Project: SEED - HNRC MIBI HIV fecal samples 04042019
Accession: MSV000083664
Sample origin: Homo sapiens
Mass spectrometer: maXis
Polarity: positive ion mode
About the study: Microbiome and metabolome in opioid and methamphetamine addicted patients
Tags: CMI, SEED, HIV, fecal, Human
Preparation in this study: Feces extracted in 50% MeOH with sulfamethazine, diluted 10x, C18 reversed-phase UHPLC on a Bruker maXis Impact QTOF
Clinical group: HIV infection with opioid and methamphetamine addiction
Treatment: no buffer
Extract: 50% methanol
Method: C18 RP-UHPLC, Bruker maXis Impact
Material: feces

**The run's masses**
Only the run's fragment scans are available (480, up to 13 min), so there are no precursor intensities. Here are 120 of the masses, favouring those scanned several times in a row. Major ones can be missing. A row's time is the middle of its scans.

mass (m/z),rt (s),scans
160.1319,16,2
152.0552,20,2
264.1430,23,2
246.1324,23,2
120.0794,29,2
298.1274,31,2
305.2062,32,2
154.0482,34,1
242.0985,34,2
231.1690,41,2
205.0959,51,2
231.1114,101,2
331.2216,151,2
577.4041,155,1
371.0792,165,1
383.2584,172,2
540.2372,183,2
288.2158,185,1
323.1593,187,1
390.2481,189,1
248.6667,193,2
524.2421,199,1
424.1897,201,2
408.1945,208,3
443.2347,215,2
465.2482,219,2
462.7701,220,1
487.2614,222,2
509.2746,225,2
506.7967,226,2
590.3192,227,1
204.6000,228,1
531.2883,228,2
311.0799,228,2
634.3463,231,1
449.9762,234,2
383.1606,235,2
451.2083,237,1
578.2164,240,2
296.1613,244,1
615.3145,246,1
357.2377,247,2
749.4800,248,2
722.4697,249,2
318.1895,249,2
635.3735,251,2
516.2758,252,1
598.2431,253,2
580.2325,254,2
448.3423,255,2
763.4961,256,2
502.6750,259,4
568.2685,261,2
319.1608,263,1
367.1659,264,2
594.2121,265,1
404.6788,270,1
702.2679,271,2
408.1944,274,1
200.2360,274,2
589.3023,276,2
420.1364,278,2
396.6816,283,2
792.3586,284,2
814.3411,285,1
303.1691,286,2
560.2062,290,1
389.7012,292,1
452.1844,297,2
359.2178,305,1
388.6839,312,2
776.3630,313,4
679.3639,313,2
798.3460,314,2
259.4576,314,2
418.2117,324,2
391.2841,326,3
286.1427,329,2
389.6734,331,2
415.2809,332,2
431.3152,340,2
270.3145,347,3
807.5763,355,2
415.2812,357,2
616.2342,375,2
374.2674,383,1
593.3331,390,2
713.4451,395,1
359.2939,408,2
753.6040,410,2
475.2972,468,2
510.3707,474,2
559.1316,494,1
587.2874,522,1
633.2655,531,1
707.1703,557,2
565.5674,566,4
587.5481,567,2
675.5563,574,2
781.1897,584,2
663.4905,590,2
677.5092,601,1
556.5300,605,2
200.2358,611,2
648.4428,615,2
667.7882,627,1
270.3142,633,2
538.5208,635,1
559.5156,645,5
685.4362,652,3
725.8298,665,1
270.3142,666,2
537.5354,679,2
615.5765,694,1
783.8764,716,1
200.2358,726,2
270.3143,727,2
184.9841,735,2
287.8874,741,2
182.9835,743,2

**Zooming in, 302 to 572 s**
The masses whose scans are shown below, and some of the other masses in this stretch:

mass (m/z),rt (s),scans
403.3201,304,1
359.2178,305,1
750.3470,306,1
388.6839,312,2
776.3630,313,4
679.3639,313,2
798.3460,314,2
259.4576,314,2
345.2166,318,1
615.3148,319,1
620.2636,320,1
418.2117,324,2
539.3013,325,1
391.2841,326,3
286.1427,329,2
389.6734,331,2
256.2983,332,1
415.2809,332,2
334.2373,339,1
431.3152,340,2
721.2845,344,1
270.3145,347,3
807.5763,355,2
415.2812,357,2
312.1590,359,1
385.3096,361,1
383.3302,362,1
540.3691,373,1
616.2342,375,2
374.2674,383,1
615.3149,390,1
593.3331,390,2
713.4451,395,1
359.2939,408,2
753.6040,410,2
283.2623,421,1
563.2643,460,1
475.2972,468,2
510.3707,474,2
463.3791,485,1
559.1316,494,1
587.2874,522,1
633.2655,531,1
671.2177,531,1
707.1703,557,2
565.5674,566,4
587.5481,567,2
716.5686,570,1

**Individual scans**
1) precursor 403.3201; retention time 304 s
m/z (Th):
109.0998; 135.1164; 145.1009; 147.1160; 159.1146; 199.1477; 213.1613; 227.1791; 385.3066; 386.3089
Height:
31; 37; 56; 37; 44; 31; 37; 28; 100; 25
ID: [M+H-2H2O]+ of C26H46O5; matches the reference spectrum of CC(CCC(O)CCO)C1CCC2C3C(O)CC4CC(O)CCC4(C)C3CC(O)C12C. Class: Steroids and steroid derivatives.
Peaks:
  109.0998 C8H13+
  135.1164 C10H15+
  145.1009 C11H13+
  147.1160 C11H15+
  159.1146 C12H15+
  199.1477 C15H19+
  213.1613 C16H21+
  227.1791 C17H23+
  385.3066 C26H41O2+ (H2O lost)

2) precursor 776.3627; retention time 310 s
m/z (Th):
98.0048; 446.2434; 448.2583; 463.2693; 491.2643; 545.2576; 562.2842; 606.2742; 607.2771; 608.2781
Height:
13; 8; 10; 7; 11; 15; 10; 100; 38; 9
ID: Best structure, with high confidence: Cobicistat, CC(C)c1nc(CN(C)C(=O)NC(CCN2CCOCC2)C(=O)NC(CCC(Cc2ccccc2)NC(=O)OCc2cncs2)Cc2ccccc2)cs1 (C40H53N7O5S2, [M+H]+). Estimated probability 0.93. Class: Carboxylic acids and derivatives.
Peaks:
  98.0048 C4H4NS+
Chance of each structure for C40H53N7O5S2 [M+H]+:
  Cobicistat, CC(C)c1nc(CN(C)C(=O)NC(CCN2CCOCC2)C(=O)NC(CCC(Cc2ccccc2)NC(=O)OCc2cncs2)Cc2ccccc2)cs1 0.93
  not listed 0.07

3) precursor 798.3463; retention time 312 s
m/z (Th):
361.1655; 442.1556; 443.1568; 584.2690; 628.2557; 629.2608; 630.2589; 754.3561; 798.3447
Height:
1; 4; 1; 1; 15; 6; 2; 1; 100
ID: Elutes with scan 2, and the two masses fit one molecule, C40H53N7O5S2, as [M+H]+ there and [M+Na]+ here. Likely Cobicistat, CC(C)c1nc(CN(C)C(=O)NC(CCN2CCOCC2)C(=O)NC(CCC(Cc2ccccc2)NC(=O)OCc2cncs2)Cc2ccccc2)cs1 (C40H53N7O5S2, [M+Na]+). Estimated probability 0.89. Class: Carboxylic acids and derivatives.
Chance of each structure for C40H53N7O5S2 [M+Na]+:
  Cobicistat, CC(C)c1nc(CN(C)C(=O)NC(CCN2CCOCC2)C(=O)NC(CCC(Cc2ccccc2)NC(=O)OCc2cncs2)Cc2ccccc2)cs1 0.89
  not listed 0.11

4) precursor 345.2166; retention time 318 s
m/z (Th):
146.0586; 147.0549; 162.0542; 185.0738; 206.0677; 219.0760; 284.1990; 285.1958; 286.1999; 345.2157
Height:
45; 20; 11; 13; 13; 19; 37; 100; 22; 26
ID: C20H29N2O3+; most likely C20H28N2O3 as [M+H]+. No structure assigned. Estimated probability 0.84.
Peaks:
  146.0586 C9H8NO+
  147.0549 C8H7N2O+
  162.0542 C9H8NO2+
  219.0760 C11H11N2O3+
  284.1990 C19H26NO+ (CH3NO2 lost)
  285.1958 C18H25N2O+ (C2H4O2 lost)
  345.2157 C20H29N2O3+ precursor

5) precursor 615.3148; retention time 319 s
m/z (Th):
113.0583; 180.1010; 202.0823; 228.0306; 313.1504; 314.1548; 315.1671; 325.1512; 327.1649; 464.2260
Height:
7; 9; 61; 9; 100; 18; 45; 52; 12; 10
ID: C33H44N4NaO6+; most likely C33H44N4O6 as [M+Na]+. No structure assigned. Estimated probability 0.98. Class: Tetrapyrroles and derivatives.
Peaks:
  113.0583 C6H9O2+
  180.1010 C10H14NO2+
  202.0823 C10H13NNaO2+
Chance of each structure for C33H44N4O6 [M+Na]+:
  Urobilinogen, CCC1=C(C)C(Cc2[nH]c(Cc3[nH]c(CC4NC(=O)C(C)=C4CC)c(C)c3CCC(=O)O)c(CCC(=O)O)c2C)NC1=O 0.56
  CCC1=C(C)C(Cc2[nH]c(Cc3[nH]c(CC4NC(=O)C(CC)=C4C)c(C)c3CCC(=O)O)c(CCC(=O)O)c2C)NC1=O 0.16
  not listed 0.28

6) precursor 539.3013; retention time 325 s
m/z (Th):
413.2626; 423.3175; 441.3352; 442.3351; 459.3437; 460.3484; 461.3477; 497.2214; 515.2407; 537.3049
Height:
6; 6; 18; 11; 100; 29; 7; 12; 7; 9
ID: C27H48NaO7S+; most likely C27H48O7S as [M+Na]+. No structure assigned. Estimated probability 0.77. Class: Steroids and steroid derivatives. This ion alone may not settle the call.
Peaks:
  459.3437 C27H48NaO4+ (SO3 lost)

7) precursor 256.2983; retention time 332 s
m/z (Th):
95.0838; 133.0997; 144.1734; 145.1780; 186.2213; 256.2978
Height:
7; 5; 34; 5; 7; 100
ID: Ion formula C17H38N+; adduct and structure open. Estimated probability 0.98. Class: Organonitrogen compounds.
Peaks:
  144.1734 C9H22N+
  186.2213 C12H28N+ (C5H10 lost)
  256.2978 C17H38N+ precursor

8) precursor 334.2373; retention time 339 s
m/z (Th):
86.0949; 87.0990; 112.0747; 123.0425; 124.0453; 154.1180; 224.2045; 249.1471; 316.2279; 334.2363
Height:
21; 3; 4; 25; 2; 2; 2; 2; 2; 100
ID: C20H32NO3+; most likely C20H31NO3 as [M+H]+. No structure assigned. Estimated probability 0.91. Class: Piperidines.
Peaks:
  86.0949 C5H12N+
  112.0747 C6H10NO+
  123.0425 C7H7O2+
  249.1471 C15H21O3+ (C5H11N lost)
  334.2363 C20H32NO3+ precursor
Chance of each structure for C20H31NO3 [M+H]+:
  O=C(CCCCCCCCc1ccc(O)c(O)c1)N1CCCCC1 (in silico) 0.19
  not listed 0.81

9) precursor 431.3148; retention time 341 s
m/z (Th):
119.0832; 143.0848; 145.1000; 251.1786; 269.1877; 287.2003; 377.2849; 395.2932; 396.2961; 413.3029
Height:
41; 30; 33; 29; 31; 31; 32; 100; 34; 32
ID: Ion formula C27H43O4+; adduct and structure open. Estimated probability 1.00. Class: Steroids and steroid derivatives.
Peaks:
  119.0832 C9H11+
  143.0848 C11H11+
  145.1000 C11H13+
  269.1877 C19H25O+
  287.2003 C19H27O2+
  395.2932 C27H39O2+ (2 H2O lost)
  413.3029 C27H41O3+ (H2O lost)

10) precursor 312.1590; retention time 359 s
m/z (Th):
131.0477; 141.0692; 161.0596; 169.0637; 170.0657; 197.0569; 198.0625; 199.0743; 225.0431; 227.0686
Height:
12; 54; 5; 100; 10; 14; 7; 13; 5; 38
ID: Ion formula C19H22NO3+; adduct and structure open. Estimated probability 1.00. Class: Benzodioxoles.
Peaks:
  131.0477 C9H7O+
  141.0692 C11H9+
  161.0596 C10H9O2+
  169.0637 C12H9O+
  197.0569 C13H9O2+
  199.0743 C13H11O2+
  227.0686 C14H11O3+ (C5H11N lost)

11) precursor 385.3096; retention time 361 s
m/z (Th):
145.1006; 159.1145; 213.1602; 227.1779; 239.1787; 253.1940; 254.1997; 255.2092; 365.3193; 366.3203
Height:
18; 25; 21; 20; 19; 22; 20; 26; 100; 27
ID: Fragments with one fitting formula: 145.1006 C11H13+. No confident formula. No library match.

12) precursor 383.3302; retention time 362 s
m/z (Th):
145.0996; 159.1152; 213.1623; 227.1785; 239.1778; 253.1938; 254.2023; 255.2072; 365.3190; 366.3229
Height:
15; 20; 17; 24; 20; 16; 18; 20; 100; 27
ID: C27H43O+; most likely C27H46O3 as [M+H-2H2O]+. No structure assigned. Estimated probability 0.90. Class: Steroids and steroid derivatives.
Peaks:
  145.0996 C11H13+
  159.1152 C12H15+
  213.1623 C16H21+
  227.1785 C17H23+
  239.1778 C18H23+
  253.1938 C19H25+
  255.2072 C19H27+
  365.3190 C27H41+ (H2O lost)

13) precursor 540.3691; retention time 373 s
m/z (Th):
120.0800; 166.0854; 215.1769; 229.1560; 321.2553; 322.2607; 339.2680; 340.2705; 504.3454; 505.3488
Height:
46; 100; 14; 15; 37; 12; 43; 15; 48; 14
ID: Putatively Phe-DCA (C33H49NO5, [M+H]+): CC(CCC(=O)NC(Cc1ccccc1)C(=O)O)C1CCC2C3CCC4CC(O)CCC4(C)C3CC(O)C12C The isomer Phenylalanine conjugated chenodeoxycholic acid (CC(CCC(=O)NC(Cc1ccccc1)C(=O)O)C1CCC2C3C(O)CC4CC(O)CCC4(C)C3CCC12C) fits about as well.
Peaks:
  120.0800 C8H10N+
  166.0854 C9H12NO2+
  215.1769 C16H23+
  229.1560 C16H21O+
  321.2553 C24H33+
  339.2680 C24H35O+
  504.3454 C33H46NO3+ (2 H2O lost)

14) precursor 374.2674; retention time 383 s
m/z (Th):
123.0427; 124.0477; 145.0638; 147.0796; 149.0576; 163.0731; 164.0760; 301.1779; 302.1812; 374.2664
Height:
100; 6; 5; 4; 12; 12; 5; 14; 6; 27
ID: Ion formula C23H36NO3+; adduct and structure open. Estimated probability 1.00. Class: Phenols.
Peaks:
  123.0427 C7H7O2+
  145.0638 C10H9O+
  147.0796 C10H11O+
  149.0576 C9H9O2+
  163.0731 C10H11O2+
  301.1779 C19H25O3+ (C4H11N lost)
  374.2664 C23H36NO3+ precursor

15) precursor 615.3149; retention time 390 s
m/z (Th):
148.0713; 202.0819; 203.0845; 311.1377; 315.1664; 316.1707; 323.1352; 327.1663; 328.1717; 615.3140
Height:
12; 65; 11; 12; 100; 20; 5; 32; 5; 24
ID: C33H44N4NaO6+; most likely C33H44N4O6 as [M+Na]+. No structure assigned. Estimated probability 0.97. Class: Tetrapyrroles and derivatives.
Chance of each structure for C33H44N4O6 [M+Na]+:
  C=CC1=C(C)C(Cc2[nH]c(CC3=C(CCC(=O)O)C(C)C(=CC4NC(=O)C(C)C4CC)N3)c(CCC(=O)O)c2C)NC1=O 0.14
  not listed 0.86

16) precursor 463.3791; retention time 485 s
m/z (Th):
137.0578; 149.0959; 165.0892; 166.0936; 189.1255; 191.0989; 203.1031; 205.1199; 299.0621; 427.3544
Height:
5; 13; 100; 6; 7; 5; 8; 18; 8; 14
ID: C29H51O4+; most likely C29H50O4 as [M+H]+. No structure assigned. Estimated probability 0.92. Class: Prenol lipids.
Peaks:
  137.0578 C8H9O2+
  149.0959 C10H13O+
  165.0892 C10H13O2+
  189.1255 C13H17O+
  205.1199 C13H17O2+
  427.3544 C29H47O2+ (2 H2O lost)

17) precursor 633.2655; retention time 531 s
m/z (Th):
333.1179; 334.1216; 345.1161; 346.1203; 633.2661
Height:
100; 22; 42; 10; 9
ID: Tentative formulas, best first: C36H41O10+, score 0.17. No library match.

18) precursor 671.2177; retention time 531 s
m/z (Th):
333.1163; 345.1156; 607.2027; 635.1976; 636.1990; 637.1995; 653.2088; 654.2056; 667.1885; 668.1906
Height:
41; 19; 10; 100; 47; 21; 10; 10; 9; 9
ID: No confident formula. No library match.

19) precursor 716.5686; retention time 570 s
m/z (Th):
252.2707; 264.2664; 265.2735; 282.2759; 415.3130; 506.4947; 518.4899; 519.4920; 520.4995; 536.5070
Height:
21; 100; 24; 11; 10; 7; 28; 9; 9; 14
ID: C40H78NO9+; most likely C40H77NO9 as [M+H]+. No structure assigned. Estimated probability 0.97. Class: Sphingolipids.
Peaks:
  264.2664 C18H34N+
  282.2759 C18H36NO+
  518.4899 C34H64NO2+

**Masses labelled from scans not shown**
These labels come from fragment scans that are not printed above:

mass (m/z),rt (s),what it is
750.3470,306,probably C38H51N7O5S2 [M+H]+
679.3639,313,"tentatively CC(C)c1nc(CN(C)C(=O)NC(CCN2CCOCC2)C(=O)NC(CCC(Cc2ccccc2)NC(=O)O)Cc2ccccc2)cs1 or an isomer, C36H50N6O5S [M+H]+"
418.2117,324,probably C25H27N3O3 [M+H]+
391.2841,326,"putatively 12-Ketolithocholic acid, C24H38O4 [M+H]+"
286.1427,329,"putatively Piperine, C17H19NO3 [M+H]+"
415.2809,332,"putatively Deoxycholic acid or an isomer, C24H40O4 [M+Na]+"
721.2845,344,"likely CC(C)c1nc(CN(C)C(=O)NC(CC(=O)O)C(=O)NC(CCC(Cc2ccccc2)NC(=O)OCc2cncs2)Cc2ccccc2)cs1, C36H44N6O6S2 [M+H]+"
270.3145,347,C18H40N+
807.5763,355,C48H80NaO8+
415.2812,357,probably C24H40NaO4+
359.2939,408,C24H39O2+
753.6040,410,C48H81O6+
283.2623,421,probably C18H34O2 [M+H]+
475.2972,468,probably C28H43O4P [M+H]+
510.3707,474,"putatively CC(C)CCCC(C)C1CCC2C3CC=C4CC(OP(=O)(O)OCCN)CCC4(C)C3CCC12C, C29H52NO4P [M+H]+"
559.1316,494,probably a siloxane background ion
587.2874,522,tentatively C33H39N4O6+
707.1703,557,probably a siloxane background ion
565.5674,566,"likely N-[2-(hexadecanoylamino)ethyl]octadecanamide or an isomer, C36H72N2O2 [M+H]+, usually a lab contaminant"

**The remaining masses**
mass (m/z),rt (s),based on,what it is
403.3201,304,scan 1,"putatively CC(CCC(O)CCO)C1CCC2C3C(O)CC4CC(O)CCC4(C)C3CC(O)C12C, C26H46O5 [M+H-2H2O]+"
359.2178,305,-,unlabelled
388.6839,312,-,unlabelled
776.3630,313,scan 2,"Cobicistat, C40H53N7O5S2 [M+H]+"
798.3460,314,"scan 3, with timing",probably [M+Na]+ of the molecule that gives 776.3630 (Cobicistat)
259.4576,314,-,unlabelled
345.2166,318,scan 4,probably C20H28N2O3 [M+H]+
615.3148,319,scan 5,probably C33H44N4O6 [M+Na]+
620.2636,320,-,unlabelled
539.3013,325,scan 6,probably C27H48O7S [M+Na]+
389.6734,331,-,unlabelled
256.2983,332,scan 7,C17H38N+
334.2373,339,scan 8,probably C20H31NO3 [M+H]+
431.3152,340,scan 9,C27H43O4+
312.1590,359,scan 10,C19H22NO3+
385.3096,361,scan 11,unlabelled
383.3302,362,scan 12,probably C27H46O3 [M+H-2H2O]+
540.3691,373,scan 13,"putatively Phe-DCA or an isomer, C33H49NO5 [M+H]+"
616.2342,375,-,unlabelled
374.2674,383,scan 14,C23H36NO3+
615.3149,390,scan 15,probably C33H44N4O6 [M+Na]+
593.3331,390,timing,probably [M+H]+ of the molecule that gives 615.3149 (C33H44N4O6)
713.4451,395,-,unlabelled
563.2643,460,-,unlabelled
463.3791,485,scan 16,probably C29H50O4 [M+H]+
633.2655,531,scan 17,unlabelled
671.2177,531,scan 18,unlabelled
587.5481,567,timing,"probably [M+Na]+ of the molecule that gives 565.5674 (likely N-[2-(hexadecanoylamino)ethyl]octadecanamide or an isomer), usually a lab contaminant"
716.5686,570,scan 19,probably C40H77NO9 [M+H]+

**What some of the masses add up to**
- At 313 s, 2 masses probably come from one molecule, Cobicistat (C40H53N7O5S2): 776.3630 [M+H]+ and 798.3460 [M+Na]+.
- At 390 s, 2 masses probably come from one molecule, C33H44N4O6: 615.3149 [M+Na]+ and 593.3331 [M+H]+.
- At 566 s, 2 masses probably come from one molecule, likely N-[2-(hexadecanoylamino)ethyl]octadecanamide or an isomer (C36H72N2O2), usually a lab contaminant: 565.5674 [M+H]+ and 587.5481 [M+Na]+.